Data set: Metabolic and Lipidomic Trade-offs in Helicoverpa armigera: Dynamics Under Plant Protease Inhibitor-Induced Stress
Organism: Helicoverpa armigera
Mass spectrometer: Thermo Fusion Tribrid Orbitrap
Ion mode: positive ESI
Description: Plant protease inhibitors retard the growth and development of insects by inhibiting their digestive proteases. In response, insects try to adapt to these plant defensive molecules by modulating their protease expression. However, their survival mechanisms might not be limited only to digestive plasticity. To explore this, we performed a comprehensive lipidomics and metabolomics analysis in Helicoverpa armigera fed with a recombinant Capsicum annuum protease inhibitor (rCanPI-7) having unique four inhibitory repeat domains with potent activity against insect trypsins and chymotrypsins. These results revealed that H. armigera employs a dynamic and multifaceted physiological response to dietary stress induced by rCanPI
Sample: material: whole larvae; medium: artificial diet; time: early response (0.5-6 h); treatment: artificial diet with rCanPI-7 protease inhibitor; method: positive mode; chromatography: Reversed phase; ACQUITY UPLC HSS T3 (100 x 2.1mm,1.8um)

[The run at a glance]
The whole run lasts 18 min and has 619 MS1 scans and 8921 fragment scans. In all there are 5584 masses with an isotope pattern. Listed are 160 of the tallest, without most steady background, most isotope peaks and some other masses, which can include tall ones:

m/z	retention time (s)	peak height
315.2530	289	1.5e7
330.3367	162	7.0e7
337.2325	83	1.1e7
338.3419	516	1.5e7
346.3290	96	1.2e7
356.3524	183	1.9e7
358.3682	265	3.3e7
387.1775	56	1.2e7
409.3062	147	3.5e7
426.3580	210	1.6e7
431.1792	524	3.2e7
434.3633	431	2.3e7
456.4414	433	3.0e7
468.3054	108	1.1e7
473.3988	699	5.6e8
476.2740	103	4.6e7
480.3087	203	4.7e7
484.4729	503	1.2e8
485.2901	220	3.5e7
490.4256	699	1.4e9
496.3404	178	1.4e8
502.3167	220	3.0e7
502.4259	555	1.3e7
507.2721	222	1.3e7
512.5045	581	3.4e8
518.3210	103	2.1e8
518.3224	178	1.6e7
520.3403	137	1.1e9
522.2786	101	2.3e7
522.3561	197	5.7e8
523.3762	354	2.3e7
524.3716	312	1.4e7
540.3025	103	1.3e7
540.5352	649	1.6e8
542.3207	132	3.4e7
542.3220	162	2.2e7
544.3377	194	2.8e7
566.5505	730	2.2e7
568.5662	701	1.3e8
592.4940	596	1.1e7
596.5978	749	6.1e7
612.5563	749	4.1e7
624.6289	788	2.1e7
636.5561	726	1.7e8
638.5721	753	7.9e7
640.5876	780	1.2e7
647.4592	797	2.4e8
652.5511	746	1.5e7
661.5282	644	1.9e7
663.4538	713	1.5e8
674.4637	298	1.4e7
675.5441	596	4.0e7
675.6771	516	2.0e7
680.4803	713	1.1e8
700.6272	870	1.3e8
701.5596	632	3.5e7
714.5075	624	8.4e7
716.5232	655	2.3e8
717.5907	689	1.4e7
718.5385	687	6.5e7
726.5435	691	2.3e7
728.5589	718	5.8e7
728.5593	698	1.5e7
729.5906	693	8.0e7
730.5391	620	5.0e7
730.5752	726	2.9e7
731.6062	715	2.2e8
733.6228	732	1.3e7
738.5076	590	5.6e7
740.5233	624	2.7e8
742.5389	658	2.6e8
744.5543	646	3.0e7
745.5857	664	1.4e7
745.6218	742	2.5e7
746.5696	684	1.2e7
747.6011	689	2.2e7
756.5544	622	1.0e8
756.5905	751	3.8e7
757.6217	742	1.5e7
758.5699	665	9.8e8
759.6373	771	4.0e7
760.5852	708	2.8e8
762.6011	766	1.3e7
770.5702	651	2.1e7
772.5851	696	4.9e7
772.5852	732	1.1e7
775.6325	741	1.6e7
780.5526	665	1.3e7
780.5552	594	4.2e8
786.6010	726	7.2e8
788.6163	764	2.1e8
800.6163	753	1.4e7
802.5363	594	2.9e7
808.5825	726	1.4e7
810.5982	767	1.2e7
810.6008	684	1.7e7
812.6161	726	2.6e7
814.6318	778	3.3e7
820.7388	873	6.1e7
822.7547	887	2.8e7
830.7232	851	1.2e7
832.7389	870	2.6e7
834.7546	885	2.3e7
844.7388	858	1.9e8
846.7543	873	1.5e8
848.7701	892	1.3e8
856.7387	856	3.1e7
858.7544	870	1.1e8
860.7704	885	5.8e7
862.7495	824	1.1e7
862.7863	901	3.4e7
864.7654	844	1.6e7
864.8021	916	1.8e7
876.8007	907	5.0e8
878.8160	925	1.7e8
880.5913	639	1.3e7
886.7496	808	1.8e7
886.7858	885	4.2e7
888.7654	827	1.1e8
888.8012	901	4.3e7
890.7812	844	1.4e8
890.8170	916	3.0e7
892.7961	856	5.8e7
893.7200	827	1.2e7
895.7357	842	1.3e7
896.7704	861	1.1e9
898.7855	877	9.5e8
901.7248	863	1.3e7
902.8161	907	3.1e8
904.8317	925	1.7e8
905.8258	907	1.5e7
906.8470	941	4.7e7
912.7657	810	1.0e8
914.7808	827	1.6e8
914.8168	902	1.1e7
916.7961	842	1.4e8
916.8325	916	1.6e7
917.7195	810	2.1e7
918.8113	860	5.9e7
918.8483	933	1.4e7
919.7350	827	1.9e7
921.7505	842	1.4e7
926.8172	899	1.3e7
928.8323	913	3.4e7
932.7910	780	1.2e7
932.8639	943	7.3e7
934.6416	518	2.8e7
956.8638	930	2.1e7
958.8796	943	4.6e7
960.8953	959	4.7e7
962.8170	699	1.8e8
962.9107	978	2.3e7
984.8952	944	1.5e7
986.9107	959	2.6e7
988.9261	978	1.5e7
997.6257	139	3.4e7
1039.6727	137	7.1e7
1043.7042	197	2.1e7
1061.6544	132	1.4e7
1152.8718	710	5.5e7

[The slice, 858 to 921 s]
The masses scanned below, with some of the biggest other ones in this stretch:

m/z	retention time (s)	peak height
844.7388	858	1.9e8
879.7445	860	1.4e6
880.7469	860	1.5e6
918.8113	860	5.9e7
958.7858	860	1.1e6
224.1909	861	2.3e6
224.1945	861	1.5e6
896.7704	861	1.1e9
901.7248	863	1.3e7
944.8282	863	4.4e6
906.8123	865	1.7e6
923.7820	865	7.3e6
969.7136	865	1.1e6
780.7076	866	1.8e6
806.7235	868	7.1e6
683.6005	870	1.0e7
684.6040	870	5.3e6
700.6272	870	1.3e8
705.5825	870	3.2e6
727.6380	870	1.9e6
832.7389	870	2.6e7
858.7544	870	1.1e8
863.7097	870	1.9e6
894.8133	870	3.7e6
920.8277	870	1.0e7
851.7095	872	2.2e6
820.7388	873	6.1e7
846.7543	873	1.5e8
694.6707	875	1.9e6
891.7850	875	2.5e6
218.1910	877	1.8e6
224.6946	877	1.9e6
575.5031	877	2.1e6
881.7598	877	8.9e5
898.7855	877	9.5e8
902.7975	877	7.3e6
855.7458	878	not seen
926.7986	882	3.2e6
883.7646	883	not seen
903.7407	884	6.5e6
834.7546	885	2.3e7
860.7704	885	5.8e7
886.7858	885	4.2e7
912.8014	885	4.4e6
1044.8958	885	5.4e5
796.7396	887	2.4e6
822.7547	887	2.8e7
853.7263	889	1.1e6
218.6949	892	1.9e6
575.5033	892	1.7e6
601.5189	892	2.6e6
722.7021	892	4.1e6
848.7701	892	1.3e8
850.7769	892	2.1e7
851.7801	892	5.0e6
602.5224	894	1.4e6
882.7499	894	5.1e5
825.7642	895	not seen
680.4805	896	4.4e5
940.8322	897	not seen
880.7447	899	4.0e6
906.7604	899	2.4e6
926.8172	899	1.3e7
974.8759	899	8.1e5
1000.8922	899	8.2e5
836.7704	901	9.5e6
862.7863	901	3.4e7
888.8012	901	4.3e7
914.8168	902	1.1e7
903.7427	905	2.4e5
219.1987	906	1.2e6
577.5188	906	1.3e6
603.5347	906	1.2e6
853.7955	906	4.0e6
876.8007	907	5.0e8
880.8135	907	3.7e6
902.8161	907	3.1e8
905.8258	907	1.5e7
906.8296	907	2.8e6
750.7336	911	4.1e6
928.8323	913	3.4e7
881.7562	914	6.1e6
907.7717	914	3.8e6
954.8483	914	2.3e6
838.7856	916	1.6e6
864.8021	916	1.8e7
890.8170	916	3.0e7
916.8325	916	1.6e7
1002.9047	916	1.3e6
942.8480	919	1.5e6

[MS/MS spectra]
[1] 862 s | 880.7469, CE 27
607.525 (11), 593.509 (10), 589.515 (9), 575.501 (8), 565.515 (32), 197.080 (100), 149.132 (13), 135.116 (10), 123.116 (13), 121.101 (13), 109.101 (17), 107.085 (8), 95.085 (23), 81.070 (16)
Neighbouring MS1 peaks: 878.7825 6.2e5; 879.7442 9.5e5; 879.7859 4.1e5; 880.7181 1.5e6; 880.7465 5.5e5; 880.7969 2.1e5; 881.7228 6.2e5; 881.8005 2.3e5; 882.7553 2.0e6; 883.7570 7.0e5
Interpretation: Small ions: 149.132 C11H17+, 135.116 C10H15+, 123.116 C9H15+, 121.101 C9H13+, 109.101 C8H13+, 107.085 C8H11+, 95.085 C7H11+, 81.070 C6H9+. The spectrum may be mixed.

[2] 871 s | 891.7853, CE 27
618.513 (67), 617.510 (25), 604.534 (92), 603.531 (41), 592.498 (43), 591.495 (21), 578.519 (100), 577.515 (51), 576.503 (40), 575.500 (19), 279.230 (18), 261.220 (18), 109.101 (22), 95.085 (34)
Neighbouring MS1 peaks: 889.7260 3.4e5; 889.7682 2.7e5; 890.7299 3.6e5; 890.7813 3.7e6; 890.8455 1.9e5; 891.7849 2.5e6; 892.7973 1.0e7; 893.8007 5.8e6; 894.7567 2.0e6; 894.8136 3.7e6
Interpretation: Ion formula C55H104NO7+; adduct and structure open. The selected precursor is its M+1 isotope peak.

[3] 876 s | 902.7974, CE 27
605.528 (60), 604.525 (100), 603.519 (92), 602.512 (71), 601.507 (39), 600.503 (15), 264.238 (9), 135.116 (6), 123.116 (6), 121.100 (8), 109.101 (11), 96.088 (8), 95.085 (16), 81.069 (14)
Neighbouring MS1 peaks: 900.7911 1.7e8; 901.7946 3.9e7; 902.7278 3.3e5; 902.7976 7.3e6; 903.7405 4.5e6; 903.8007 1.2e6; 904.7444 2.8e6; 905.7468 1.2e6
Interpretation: Small ions: 135.116 C10H15+, 123.116 C9H15+, 121.100 C9H13+, 109.101 C8H13+, 95.085 C7H11+, 81.069 C6H9+.

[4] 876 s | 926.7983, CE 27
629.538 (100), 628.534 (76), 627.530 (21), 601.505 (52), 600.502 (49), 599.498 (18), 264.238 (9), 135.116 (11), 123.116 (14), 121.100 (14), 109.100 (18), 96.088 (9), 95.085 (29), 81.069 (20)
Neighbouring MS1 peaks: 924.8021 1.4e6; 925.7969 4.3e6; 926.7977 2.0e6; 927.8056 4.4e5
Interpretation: Tentative composition C59H106NO6+. The selected precursor is its M+2 isotope peak.

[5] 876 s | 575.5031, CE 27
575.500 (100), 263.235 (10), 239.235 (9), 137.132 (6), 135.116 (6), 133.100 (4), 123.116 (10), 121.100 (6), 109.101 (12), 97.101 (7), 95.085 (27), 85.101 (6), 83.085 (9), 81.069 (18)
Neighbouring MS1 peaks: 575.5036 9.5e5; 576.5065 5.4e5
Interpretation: Tentative composition C37H67O4+. This spectrum alone may not be enough to confirm it.
Assigned peaks: 575.500 precursor; 263.235 C18H31O+; 239.235 C16H31O+; 137.132 C10H17+; 135.116 C10H15+; 133.100 C10H13+; 123.116 C9H15+; 121.100 C9H13+; 109.101 C8H13+; 97.101 C7H13+; 95.085 C7H11+; 85.101 C6H13+; 83.085 C6H11+; 81.069 C6H9+

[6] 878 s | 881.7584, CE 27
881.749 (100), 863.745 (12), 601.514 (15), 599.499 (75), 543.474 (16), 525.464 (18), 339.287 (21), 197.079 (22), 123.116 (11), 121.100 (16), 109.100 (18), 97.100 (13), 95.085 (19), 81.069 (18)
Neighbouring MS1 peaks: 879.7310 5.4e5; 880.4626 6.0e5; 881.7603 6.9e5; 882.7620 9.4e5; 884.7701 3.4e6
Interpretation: Precursor loses H2O to 863.745. Small ions: 123.116 C9H15+, 121.100 C9H13+, 109.100 C8H13+, 97.100 C7H13+, 95.085 C7H11+, 81.069 C6H9+.

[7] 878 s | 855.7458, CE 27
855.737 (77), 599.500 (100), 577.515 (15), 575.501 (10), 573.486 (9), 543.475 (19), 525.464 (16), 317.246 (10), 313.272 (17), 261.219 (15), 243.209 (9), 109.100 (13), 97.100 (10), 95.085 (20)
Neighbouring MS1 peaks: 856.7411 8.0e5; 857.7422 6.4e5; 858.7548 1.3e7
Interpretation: C55H99O6+; most likely C55H98O6 as [M+H]+. No structure assigned.
Assigned peaks: 855.737 precursor; 599.500 C39H67O4+; 577.515 C37H69O4+; 575.501 C37H67O4+; 573.486 C37H65O4+; 543.475 C36H63O3+; 525.464 C36H61O2+; 317.246 C21H33O2+; 313.272 C19H37O3+; 261.219 C18H29O+; 243.209 C18H27+; 109.100 C8H13+; 97.100 C7H13+; 95.085 C7H11+

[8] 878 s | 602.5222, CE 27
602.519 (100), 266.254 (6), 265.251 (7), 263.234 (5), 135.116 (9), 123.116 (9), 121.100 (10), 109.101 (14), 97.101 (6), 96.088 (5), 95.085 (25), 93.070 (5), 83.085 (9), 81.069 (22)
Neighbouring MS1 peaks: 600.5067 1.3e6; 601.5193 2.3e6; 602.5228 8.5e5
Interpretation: Small ions: 135.116 C10H15+, 123.116 C9H15+, 121.100 C9H13+, 109.101 C8H13+, 97.101 C7H13+, 95.085 C7H11+, 93.070 C7H9+, 83.085 C6H11+, 81.069 C6H9+.

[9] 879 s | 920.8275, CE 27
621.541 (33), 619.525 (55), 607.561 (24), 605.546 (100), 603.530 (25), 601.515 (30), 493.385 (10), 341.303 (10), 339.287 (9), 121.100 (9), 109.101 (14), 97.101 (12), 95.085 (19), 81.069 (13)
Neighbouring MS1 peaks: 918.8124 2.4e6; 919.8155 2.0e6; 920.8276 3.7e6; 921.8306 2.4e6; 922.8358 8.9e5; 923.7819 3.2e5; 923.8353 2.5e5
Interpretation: Tentative composition C57H110NO7+.
Assigned peaks: 621.541 C39H73O5+; 619.525 C39H71O5+; 607.561 C39H75O4+; 605.546 C39H73O4+; 603.530 C39H71O4+; 493.385 C30H53O5+; 341.303 C21H41O3+; 339.287 C21H39O3+; 121.100 C9H13+; 109.101 C8H13+; 97.101 C7H13+; 95.085 C7H11+; 81.069 C6H9+

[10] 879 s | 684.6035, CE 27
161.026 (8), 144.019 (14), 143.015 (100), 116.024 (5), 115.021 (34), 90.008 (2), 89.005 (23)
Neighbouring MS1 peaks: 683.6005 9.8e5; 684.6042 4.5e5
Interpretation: Tentative composition C42H83O4S+. The selected precursor is its M+1 isotope peak.

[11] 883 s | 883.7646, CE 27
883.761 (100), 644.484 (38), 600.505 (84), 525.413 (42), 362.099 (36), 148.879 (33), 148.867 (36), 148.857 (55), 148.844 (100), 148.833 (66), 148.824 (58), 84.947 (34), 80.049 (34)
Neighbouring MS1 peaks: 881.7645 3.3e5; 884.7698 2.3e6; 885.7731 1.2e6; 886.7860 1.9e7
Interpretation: Tentative composition C57H101O6+. The selected precursor is its M+2 isotope peak.

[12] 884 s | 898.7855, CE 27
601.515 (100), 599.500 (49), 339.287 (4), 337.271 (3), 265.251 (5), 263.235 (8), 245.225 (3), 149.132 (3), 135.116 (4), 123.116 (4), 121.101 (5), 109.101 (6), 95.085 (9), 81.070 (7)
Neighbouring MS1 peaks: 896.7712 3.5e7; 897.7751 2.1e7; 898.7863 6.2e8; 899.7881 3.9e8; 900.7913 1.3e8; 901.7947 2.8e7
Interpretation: triacylglycerol; TG 54:5; C57H100O6; [M+NH4]+.
Assigned peaks: 601.515 C39H69O4+; 599.500 C39H67O4+; 265.251 C18H33O+; 263.235 C18H31O+; 135.116 C10H15+; 123.116 C9H15+; 121.101 C9H13+; 109.101 C8H13+; 95.085 C7H11+; 81.070 C6H9+

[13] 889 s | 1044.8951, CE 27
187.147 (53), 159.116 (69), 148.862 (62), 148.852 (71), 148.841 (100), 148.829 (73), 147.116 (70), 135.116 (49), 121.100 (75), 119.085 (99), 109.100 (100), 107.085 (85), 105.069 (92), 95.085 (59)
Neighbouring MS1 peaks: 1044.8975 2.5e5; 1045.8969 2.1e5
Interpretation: C68H118NO6+; most likely C68H114O6 as [M+NH4]+. No structure assigned.
Assigned peaks: 187.147 C14H19+; 159.116 C12H15+; 147.116 C11H15+; 135.116 C10H15+; 121.100 C9H13+; 119.085 C9H11+; 109.100 C8H13+; 107.085 C8H11+; 105.069 C8H9+; 95.085 C7H11+

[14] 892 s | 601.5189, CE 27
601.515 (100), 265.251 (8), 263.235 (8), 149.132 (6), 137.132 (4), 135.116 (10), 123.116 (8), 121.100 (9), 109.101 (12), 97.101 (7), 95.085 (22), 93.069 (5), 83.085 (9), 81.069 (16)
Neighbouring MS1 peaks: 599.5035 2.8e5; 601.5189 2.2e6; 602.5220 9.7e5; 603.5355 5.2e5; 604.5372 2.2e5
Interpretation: Ion formula C39H69O4+; adduct and structure open. Likely class: Glycerolipids.
Assigned peaks: 601.515 precursor; 265.251 C18H33O+; 263.235 C18H31O+; 149.132 C11H17+; 137.132 C10H17+; 135.116 C10H15+; 123.116 C9H15+; 121.100 C9H13+; 109.101 C8H13+; 97.101 C7H13+; 95.085 C7H11+; 93.069 C7H9+; 83.085 C6H11+; 81.069 C6H9+

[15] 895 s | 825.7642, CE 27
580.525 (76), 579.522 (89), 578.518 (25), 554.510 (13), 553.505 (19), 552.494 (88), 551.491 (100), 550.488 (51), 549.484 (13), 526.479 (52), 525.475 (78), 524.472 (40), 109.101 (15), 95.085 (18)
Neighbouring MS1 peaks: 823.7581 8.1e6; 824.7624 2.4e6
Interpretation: Tentative composition C50H101N2O6+. This ion alone may not settle the call.

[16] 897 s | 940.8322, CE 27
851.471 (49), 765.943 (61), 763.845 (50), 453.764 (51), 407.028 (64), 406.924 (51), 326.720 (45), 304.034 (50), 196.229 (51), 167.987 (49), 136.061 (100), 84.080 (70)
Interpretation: Tentative composition C60H110NO6+. Much of the strong signal is not assigned to this ion.

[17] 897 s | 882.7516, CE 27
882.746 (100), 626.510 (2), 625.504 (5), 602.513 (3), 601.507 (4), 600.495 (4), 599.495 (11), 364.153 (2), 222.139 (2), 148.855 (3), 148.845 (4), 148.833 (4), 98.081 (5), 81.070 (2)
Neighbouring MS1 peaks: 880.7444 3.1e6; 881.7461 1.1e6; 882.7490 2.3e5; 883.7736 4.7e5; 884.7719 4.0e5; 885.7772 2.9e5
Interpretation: Ion formula C54H101NNaO6+; adduct and structure open. This ion alone may not settle the call.

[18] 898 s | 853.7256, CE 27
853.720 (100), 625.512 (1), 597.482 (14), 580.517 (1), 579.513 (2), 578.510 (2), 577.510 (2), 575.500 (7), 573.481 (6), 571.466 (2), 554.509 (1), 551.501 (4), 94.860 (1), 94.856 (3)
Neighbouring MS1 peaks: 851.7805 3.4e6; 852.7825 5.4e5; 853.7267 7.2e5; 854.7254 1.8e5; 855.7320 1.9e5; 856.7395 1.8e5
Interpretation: C53H98NaO6+; most likely C53H98O6 as [M+Na]+. No structure assigned. Likely class: Glycerolipids.
Assigned peaks: 853.720 precursor; 625.512 C39H70NaO4+; 597.482 C37H66NaO4+; 575.500 C37H67O4+; 573.481 C35H66NaO4+; 571.466 C35H64NaO4+; 551.501 C35H67O4+

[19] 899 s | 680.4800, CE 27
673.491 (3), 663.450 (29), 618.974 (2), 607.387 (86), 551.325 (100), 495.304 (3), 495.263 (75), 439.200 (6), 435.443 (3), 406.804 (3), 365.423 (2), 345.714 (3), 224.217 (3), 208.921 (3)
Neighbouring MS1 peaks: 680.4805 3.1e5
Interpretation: Likely Tris(2,4-di-tert-butylphenyl)phosphate, CC(C)(C)c1ccc(OP(=O)(Oc2ccc(C(C)(C)C)cc2C(C)(C)C)Oc2ccc(C(C)(C)C)cc2C(C)(C)C)c(C(C)(C)C)c1 or a close isomer (C42H63O4P, [M+NH4]+).
Possible structures for C42H63O4P [M+NH4]+ (probability): Tris(2,4-di-tert-butylphenyl)phosphate, CC(C)(C)c1ccc(OP(=O)(Oc2ccc(C(C)(C)C)cc2C(C)(C)C)Oc2ccc(C(C)(C)C)cc2C(C)(C)C)c(C(C)(C)C)c1, p=0.40; tris(3,5-ditert-butylphenyl) phosphate, CC(C)(C)c1cc(OP(=O)(Oc2cc(C(C)(C)C)cc(C(C)(C)C)c2)Oc2cc(C(C)(C)C)cc(C(C)(C)C)c2)cc(C(C)(C)C)c1, p=0.04; none of these, p=0.56
Assigned peaks: 663.450 C42H64O4P+ (NH3 lost); 607.387 C38H56O4P+ (C4H11N lost); 551.325 C34H48O4P+; 495.263 C30H40O4P+; 439.200 C26H32O4P+

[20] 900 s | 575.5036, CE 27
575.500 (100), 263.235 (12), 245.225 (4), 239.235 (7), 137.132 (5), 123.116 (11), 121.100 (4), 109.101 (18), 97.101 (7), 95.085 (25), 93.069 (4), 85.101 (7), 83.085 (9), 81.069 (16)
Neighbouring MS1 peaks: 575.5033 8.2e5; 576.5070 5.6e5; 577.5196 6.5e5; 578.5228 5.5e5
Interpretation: Ion formula C37H67O4+; adduct and structure open. Likely class: Glycerolipids.
Assigned peaks: 575.500 precursor; 263.235 C18H31O+; 245.225 C18H29+; 239.235 C16H31O+; 137.132 C10H17+; 123.116 C9H15+; 121.100 C9H13+; 109.101 C8H13+; 97.101 C7H13+; 95.085 C7H11+; 93.069 C7H9+; 85.101 C6H13+; 83.085 C6H11+; 81.069 C6H9+

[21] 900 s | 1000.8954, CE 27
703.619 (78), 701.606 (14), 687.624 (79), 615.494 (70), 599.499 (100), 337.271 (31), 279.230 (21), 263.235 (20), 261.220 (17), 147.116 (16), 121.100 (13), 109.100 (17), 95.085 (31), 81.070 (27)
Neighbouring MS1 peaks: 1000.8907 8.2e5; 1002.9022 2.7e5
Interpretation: Tentative composition C63H118NO7+.
Assigned peaks: 703.619 C45H83O5+; 701.606 C45H81O5+; 687.624 C45H83O4+; 615.494 C39H67O5+; 599.499 C39H67O4+; 337.271 C21H37O3+; 279.230 C18H31O2+; 263.235 C18H31O+; 261.220 C18H29O+; 147.116 C11H15+; 121.100 C9H13+; 109.100 C8H13+; 95.085 C7H11+; 81.070 C6H9+

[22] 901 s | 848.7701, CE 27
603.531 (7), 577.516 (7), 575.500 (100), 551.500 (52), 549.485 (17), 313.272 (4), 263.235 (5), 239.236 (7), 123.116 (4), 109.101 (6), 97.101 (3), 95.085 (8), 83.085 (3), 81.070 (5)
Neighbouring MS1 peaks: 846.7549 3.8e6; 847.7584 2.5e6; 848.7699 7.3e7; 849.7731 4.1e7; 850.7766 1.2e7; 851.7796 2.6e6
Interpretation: Comes out with scan 18, and the two masses fit one molecule, C53H98O6, as [M+Na]+ there and [M+NH4]+ here. Lipid: TG 50:2 (C53H98O6, [M+NH4]+).
Assigned peaks: 603.531 C39H71O4+; 577.516 C37H69O4+; 575.500 C37H67O4+; 551.500 C35H67O4+; 549.485 C35H65O4+; 263.235 C18H31O+; 239.236 C16H31O+; 109.101 C8H13+; 95.085 C7H11+; 81.070 C6H9+

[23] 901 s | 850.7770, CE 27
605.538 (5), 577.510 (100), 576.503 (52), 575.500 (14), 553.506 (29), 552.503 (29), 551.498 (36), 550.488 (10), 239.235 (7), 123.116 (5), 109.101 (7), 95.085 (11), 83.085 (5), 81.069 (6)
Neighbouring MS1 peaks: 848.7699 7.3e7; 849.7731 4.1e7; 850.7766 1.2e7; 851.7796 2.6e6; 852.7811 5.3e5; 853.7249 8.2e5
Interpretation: Tentative composition C53H102NO6+. The selected precursor is its M+2 isotope peak.

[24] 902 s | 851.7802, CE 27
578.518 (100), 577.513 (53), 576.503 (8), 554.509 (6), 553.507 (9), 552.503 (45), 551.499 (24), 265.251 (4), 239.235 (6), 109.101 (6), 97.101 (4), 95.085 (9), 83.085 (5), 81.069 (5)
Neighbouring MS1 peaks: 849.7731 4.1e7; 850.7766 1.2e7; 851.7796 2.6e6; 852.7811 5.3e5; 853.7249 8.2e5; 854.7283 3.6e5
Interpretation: Ion formula C52H103N2O6+; adduct and structure open. This ion alone may not settle the call.

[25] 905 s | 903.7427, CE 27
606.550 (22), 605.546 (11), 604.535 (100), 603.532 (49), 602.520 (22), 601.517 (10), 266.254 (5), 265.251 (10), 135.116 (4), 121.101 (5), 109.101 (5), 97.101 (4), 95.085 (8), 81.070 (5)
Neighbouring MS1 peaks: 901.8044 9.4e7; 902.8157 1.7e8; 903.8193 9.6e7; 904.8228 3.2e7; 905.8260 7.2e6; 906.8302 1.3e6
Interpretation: Tentative composition C57H100NaO6+.
Assigned peaks: 603.532 C39H71O4+; 601.517 C39H69O4+; 265.251 C18H33O+; 135.116 C10H15+; 121.101 C9H13+; 109.101 C8H13+; 97.101 C7H13+; 95.085 C7H11+; 81.070 C6H9+

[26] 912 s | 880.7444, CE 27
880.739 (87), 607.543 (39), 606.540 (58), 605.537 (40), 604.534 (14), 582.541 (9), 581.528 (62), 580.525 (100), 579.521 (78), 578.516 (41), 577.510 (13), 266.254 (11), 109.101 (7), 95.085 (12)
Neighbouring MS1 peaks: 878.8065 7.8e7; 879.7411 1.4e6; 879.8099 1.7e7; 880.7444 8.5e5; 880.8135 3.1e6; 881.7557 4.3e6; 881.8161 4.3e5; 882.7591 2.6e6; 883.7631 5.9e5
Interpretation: Small ions: 109.101 C8H13+, 95.085 C7H11+. The spectrum may be mixed.

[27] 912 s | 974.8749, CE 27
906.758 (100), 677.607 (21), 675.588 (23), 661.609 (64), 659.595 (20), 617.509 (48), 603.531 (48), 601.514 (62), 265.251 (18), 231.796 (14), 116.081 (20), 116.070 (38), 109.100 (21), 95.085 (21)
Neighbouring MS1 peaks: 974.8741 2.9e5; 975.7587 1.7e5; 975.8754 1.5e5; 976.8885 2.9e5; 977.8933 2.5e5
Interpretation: Small ions: 116.081 C4H10N3O+, 116.070 C5H10NO2+, 109.100 C8H13+, 95.085 C7H11+.

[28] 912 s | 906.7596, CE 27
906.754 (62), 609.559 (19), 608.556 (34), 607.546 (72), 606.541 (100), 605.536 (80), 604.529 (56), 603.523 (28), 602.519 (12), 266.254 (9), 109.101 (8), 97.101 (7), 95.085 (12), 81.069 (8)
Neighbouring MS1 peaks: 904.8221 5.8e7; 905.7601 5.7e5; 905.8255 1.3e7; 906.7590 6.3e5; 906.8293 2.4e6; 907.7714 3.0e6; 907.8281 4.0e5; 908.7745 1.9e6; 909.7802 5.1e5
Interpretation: Small ions: 109.101 C8H13+, 97.101 C7H13+, 95.085 C7H11+, 81.069 C6H9+. The spectrum may be mixed.

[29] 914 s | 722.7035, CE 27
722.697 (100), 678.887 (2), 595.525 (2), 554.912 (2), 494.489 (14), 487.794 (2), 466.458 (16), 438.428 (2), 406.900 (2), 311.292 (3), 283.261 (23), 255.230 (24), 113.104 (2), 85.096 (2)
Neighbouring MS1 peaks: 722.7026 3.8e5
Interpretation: Tentative composition C46H92NO4+.
Assigned peaks: 722.697 precursor; 494.489 C32H64NO2+; 466.458 C30H60NO2+; 438.428 C28H56NO2+; 311.292 C20H39O2+; 283.261 C18H35O2+; 255.230 C16H31O2+

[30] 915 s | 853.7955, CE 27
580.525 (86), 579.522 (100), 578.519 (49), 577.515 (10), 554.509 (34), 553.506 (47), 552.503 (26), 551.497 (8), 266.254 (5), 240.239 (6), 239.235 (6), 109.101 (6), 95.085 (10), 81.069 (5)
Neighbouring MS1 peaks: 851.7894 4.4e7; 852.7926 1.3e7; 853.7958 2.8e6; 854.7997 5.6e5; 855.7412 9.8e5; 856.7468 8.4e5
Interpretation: Ion formula C52H105N2O6+; adduct and structure open. This ion alone may not settle the call.

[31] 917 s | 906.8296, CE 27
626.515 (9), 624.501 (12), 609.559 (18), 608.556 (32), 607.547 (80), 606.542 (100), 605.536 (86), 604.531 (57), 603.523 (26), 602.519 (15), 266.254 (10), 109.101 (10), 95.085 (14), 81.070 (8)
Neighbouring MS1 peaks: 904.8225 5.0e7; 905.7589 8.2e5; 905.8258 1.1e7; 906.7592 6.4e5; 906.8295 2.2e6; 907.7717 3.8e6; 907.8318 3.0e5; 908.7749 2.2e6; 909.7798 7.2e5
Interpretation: Tentative composition C57H110NO6+. The selected precursor is its M+2 isotope peak.

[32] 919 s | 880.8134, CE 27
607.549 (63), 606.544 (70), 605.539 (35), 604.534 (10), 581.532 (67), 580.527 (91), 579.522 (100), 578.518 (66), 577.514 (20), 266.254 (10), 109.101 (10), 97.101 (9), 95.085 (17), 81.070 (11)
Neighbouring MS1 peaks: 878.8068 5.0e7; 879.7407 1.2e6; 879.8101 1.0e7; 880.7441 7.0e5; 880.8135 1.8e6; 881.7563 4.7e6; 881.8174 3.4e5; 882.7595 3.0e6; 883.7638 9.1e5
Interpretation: Tentative composition C55H108NO6+. The selected precursor is its M+2 isotope peak.

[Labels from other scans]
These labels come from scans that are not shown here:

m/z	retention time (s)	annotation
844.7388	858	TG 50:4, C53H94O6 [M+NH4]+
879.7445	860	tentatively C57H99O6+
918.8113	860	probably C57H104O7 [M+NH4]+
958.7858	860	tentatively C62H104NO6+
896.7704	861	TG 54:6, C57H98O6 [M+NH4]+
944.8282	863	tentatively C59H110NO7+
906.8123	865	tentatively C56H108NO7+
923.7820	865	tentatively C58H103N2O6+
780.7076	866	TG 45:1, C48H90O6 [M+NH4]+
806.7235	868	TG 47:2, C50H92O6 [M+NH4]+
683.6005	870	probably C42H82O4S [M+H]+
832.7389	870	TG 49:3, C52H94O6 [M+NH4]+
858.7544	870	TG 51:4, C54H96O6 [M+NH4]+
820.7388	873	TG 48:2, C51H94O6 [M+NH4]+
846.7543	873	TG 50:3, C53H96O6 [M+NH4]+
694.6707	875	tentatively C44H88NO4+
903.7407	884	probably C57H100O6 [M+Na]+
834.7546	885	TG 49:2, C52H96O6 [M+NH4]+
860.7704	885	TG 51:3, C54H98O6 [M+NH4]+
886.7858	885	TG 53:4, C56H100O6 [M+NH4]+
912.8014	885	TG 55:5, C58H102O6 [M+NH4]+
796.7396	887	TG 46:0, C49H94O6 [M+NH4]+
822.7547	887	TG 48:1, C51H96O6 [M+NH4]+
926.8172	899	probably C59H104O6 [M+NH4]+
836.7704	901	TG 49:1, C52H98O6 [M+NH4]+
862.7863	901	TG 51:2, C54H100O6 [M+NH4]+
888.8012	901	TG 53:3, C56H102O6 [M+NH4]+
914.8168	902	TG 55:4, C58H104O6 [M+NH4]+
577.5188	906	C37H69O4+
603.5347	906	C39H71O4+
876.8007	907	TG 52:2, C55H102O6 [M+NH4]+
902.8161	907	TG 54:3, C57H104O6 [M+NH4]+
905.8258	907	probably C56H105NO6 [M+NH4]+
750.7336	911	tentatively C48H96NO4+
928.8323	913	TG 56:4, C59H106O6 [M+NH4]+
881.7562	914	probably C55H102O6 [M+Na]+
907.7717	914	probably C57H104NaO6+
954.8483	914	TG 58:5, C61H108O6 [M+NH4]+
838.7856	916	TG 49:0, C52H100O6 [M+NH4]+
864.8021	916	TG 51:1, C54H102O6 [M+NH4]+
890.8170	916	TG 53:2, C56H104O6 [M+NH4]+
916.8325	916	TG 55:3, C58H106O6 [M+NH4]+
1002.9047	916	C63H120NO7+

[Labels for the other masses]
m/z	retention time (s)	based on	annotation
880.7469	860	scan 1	unlabelled
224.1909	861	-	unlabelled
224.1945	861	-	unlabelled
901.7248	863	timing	probably [M+Na]+ of the molecule that gives 896.7704 (TG 54:6)
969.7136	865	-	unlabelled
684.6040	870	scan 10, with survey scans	probably an isotope peak of 683.6005
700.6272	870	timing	probably [M+NH4]+ of the molecule that gives 683.6005 (C42H82O4S)
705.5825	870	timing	probably [M+Na]+ of the molecule that gives 683.6005 (C42H82O4S)
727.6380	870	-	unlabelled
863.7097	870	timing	probably [M+Na]+ of the molecule that gives 858.7544 (TG 51:4)
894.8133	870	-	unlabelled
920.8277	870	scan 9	tentatively C57H110NO7+
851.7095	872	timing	probably [M+Na]+ of the molecule that gives 846.7543 (TG 50:3)
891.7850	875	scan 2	perhaps an isotope peak of C55H104NO7+
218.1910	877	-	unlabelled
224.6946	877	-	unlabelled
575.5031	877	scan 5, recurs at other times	tentatively C37H67O4+ (perhaps background, or a peak's tail)
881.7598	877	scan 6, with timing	probably [M+H]+ of the molecule that gives 898.7855 (TG 54:5)
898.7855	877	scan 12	TG 54:5, C57H100O6 [M+NH4]+
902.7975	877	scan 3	unlabelled
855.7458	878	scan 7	probably C55H98O6 [M+H]+ (not in the survey scan, so doubtful)
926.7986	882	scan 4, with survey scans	probably an isotope peak of 924.8016
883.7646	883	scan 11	perhaps an isotope peak of C57H101O6+ (not in the survey scan, so doubtful)
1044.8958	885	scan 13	probably C68H114O6 [M+NH4]+
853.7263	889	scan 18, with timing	probably [M+Na]+ of the molecule that gives 848.7701 (TG 50:2)
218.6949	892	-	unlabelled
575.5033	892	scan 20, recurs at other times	C37H67O4+ (perhaps background, or a peak's tail)
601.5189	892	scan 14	C39H69O4+
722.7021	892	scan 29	tentatively C46H92NO4+
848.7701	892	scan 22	TG 50:2, C53H98O6 [M+NH4]+
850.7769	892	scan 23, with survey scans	probably an isotope peak of 848.7701
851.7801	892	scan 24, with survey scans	probably an isotope peak of 848.7701, and not the ion that its scan alone suggests
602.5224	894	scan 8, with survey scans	probably an isotope peak of 601.5189
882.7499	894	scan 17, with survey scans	probably an isotope peak of 879.7405, and not the ion that its scan alone suggests
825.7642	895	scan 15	tentatively C50H101N2O6+ (not in the survey scan, so doubtful)
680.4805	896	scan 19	likely Tris(2,4-di-tert-butylphenyl)phosphate or an isomer, C42H63O4P [M+NH4]+, usually a lab contaminant
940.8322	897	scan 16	tentatively C60H110NO6+ (the spectrum may be mixed) (not in the survey scan, so doubtful)
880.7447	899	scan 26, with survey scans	probably an isotope peak of 879.7405
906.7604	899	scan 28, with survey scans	probably an isotope peak of 905.7559
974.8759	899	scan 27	unlabelled
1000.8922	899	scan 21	tentatively C63H118NO7+
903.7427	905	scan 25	tentatively C57H100NaO6+
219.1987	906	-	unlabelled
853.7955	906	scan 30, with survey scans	probably an isotope peak of 850.7858, and not the ion that its scan alone suggests
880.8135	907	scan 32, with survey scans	probably an isotope peak of 876.8007
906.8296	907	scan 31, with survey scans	probably an isotope peak of 905.8258
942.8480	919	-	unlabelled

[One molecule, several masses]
- At 861 s, 2 masses probably come from one molecule, TG 54:6 (C57H98O6): 896.7704 [M+NH4]+ and 901.7248 [M+Na]+.
- At 870 s, 2 masses probably come from one molecule, TG 51:4 (C54H96O6): 858.7544 [M+NH4]+ and 863.7097 [M+Na]+.
- At 870 s, 3 masses probably come from one molecule, C42H82O4S: 683.6005 [M+H]+, 705.5825 [M+Na]+ and 700.6272 [M+NH4]+.
- At 873 s, 2 masses probably come from one molecule, TG 50:3 (C53H96O6): 846.7543 [M+NH4]+ and 851.7095 [M+Na]+.
- At 877 s, 2 masses probably come from one molecule, TG 54:5 (C57H100O6): 898.7855 [M+NH4]+ and 881.7598 [M+H]+.
- At 892 s, 2 masses probably come from one molecule, TG 50:2 (C53H98O6): 848.7701 [M+NH4]+ and 853.7263 [M+Na]+.